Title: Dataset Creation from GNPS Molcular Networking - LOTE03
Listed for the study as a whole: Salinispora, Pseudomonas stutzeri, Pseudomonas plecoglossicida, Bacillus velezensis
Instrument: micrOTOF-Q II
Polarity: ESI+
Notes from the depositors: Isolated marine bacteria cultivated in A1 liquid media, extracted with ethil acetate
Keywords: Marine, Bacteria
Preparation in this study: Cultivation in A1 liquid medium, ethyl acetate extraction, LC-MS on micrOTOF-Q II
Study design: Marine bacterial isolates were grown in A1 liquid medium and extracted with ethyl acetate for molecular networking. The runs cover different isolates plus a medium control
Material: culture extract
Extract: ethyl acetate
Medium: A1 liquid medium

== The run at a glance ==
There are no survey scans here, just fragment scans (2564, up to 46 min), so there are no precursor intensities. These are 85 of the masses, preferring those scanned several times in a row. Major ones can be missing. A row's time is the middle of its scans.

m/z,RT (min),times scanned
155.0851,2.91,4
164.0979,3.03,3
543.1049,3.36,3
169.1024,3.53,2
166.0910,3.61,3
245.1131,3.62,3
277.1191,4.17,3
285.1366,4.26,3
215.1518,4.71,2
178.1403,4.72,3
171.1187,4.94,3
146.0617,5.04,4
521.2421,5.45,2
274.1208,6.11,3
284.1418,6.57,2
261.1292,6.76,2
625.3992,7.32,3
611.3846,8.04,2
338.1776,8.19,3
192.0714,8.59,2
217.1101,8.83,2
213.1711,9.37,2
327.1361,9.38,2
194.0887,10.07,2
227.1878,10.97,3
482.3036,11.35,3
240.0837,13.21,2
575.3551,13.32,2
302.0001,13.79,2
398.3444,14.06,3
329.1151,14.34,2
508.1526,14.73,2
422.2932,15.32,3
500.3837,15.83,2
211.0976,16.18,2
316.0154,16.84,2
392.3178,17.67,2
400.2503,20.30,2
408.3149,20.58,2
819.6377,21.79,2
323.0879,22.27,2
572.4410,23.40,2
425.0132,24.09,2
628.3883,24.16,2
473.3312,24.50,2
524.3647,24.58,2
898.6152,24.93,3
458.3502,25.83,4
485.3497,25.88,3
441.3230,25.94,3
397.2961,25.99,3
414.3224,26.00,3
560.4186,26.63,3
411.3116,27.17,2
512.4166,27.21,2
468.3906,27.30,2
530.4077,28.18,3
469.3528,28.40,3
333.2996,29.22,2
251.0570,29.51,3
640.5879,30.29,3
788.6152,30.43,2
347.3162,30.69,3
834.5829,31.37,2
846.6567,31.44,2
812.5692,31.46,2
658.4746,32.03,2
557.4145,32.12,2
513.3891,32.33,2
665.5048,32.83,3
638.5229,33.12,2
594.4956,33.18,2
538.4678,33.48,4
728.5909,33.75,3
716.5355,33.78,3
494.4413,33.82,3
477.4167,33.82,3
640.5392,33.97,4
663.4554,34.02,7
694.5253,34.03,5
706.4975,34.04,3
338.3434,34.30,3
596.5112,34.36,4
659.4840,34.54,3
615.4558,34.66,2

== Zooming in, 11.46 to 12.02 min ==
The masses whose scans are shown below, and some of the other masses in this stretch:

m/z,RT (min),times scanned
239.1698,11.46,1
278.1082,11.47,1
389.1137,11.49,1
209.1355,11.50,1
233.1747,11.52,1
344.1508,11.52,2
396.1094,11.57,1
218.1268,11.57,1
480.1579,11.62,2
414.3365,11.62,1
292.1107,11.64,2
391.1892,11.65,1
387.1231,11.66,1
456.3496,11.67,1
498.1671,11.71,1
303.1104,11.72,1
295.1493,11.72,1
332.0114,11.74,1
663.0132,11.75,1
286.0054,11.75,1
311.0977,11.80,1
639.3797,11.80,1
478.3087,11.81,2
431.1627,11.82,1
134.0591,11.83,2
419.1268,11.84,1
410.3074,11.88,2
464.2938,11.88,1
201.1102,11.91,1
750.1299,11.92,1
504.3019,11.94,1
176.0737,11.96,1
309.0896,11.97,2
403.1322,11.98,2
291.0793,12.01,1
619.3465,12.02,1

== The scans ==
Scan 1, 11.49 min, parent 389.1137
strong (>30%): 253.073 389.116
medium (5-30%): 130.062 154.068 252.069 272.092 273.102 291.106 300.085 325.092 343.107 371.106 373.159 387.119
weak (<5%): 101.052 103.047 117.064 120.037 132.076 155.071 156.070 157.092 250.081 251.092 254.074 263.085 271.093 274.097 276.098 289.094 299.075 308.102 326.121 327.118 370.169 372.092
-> Neutral losses: CH2O2 to 343.107.

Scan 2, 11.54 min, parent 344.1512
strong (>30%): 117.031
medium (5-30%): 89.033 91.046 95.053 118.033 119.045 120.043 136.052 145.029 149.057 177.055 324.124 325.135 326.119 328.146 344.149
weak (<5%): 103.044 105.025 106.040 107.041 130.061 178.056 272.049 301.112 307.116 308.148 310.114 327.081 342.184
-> The ion is C19H22NO5+. Much of the strong signal is not assigned to this ion.

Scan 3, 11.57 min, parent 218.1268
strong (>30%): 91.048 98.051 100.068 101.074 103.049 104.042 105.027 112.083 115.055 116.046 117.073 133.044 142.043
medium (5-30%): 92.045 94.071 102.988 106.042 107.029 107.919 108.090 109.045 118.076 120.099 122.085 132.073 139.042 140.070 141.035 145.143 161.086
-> Unassigned.

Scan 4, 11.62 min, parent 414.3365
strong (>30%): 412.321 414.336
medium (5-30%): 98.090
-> The ion is C27H44NO2+.

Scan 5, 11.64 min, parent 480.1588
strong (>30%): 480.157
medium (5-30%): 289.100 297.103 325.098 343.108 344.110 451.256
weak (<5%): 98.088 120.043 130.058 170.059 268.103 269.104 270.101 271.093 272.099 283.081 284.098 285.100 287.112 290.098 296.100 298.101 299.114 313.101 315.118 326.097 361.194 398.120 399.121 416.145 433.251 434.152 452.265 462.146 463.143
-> Neutral losses: H2O to 462.146, CH2O2 to 434.152.

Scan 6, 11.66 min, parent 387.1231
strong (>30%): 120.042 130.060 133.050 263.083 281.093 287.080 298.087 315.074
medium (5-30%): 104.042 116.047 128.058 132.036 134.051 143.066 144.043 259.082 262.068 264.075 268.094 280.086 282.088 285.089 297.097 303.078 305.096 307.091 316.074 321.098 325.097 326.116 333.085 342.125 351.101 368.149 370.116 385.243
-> Neutral losses: 2 H2O to 351.101. Tentative formulas, best first: C16H23N2O7S+, score 0.09.

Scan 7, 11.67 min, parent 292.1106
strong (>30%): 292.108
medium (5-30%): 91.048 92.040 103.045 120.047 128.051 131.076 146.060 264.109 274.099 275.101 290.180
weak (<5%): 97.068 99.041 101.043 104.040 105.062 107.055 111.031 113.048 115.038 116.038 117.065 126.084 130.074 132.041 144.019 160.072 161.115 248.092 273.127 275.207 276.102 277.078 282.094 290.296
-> Neutral losses: H2O to 274.099. By mass alone: 117.065 C4H9N2O2+.

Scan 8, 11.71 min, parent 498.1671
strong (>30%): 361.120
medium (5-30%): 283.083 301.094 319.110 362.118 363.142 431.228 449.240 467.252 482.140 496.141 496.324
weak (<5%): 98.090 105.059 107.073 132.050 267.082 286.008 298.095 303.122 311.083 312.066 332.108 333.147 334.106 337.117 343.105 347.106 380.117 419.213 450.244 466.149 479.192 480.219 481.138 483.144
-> Tentative formulas, best first: C22H28NO12+, score 0.16.

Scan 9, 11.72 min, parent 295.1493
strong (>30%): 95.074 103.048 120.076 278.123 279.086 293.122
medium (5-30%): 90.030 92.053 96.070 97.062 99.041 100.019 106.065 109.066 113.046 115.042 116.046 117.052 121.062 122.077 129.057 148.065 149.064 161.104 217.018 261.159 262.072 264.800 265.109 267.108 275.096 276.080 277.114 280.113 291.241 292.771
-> Neutral losses: NH3 to 278.123, H2S to 261.159. By mass alone: 109.066 C7H9O+.

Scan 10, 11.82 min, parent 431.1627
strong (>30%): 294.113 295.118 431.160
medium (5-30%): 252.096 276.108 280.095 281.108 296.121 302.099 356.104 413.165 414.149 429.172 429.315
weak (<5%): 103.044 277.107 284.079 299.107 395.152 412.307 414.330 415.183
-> Best ion formula, uncertain: C25H23N2O5+.
Fragment ions: 280.095 = C17H14NO3+; 281.108 = C20H13N2+; 294.113 = C18H16NO3+; 299.107 = C21H15O2+; 302.099 = C23H12N+; 431.160 = precursor

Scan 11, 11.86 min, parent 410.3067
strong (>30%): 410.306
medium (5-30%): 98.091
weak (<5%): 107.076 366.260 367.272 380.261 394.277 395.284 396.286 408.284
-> Likely formula C27H39NO2 ([M+H]+, ion C27H40NO2+).

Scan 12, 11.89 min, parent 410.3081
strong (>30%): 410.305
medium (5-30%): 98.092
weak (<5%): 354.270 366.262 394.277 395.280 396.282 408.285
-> Likely formula C27H39NO2 ([M+H]+, ion C27H40NO2+).

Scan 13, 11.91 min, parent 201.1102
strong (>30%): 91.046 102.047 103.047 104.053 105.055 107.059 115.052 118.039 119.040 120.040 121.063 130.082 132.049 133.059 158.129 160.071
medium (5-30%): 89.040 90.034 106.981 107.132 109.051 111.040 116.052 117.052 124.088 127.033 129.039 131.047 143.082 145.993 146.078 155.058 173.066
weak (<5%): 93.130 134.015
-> By mass alone: 105.055 C4H9O3+, 90.034 C6H4N+.

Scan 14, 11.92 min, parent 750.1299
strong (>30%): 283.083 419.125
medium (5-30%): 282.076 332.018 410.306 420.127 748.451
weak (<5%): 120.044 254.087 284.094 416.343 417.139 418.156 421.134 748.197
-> Tentative formulas, best first: C35H28NO18+, score 0.16.

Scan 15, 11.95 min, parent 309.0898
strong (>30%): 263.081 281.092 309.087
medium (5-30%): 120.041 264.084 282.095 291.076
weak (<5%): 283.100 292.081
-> Likely Flazin, O=C(O)c1cc2c([nH]c3ccccc32)c(-c2ccc(CO)o2)n1 (C17H12N2O4, [M+H]+).
Structure candidates for C17H12N2O4 [M+H]+, most likely first: Flazin, O=C(O)c1cc2c([nH]c3ccccc32)c(-c2ccc(CO)o2)n1 (0.73); other (0.27)
Fragment ions: 263.081 = C16H11N2O2+ (loss of CH2O2); 281.092 = C16H13N2O3+ (loss of CO); 291.076 = C17H11N2O3+ (loss of H2O); 309.087 = precursor

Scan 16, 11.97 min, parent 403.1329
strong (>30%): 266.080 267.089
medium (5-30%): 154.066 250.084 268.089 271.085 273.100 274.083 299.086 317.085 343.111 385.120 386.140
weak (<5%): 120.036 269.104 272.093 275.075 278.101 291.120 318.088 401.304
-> Neutral losses: C2H4O2 to 343.111. Tentative formulas, best first: C20H23N2O5S+, score 0.66. Top candidate: [M+H]+ of C20H22N2O5S. If C20H23N2O5S+: fragment formulas: 385.120 C20H21N2O4S+, 343.111 C18H19N2O3S+, 317.085 C17H17O4S+, 299.086 C16H15N2O2S+, 291.120 C16H19O5+, 271.085 C18H11N2O+, 266.080 C16H12NO3+, 154.066 C11H8N+.

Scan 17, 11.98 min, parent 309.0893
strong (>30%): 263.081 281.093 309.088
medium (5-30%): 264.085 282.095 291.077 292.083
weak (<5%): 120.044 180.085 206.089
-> Likely Flazin, O=C(O)c1cc2c([nH]c3ccccc32)c(-c2ccc(CO)o2)n1 (C17H12N2O4, [M+H]+).
Structure candidates for C17H12N2O4 [M+H]+, most likely first: Flazin, O=C(O)c1cc2c([nH]c3ccccc32)c(-c2ccc(CO)o2)n1 (0.78); other (0.22)
Fragment ions: 263.081 = C16H11N2O2+ (loss of CH2O2); 281.093 = C16H13N2O3+ (loss of CO); 291.077 = C17H11N2O3+ (loss of H2O); 309.088 = precursor

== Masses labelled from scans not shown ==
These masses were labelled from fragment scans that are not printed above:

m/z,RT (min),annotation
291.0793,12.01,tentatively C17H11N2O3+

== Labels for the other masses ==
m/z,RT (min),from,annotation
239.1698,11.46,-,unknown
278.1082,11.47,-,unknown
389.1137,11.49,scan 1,unknown
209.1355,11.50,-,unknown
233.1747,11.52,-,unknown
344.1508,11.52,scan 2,probably C19H22NO5+ (the spectrum may be mixed)
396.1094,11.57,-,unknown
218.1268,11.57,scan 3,unknown
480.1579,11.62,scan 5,unknown
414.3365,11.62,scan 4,probably C27H44NO2+
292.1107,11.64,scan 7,unknown
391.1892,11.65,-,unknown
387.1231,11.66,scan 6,unknown
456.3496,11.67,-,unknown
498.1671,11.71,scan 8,unknown
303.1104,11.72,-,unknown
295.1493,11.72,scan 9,unknown
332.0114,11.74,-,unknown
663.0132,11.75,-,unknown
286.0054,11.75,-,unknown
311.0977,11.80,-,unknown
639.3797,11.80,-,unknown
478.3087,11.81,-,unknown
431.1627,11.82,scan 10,tentatively C25H23N2O5+
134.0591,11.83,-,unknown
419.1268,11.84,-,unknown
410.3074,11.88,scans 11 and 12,probably C27H39NO2 [M+H]+
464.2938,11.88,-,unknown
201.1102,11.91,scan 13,unknown
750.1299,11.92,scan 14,unknown
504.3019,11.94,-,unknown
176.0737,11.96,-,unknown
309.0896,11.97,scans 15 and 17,"likely Flazin, C17H12N2O4 [M+H]+"
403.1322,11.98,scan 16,unknown
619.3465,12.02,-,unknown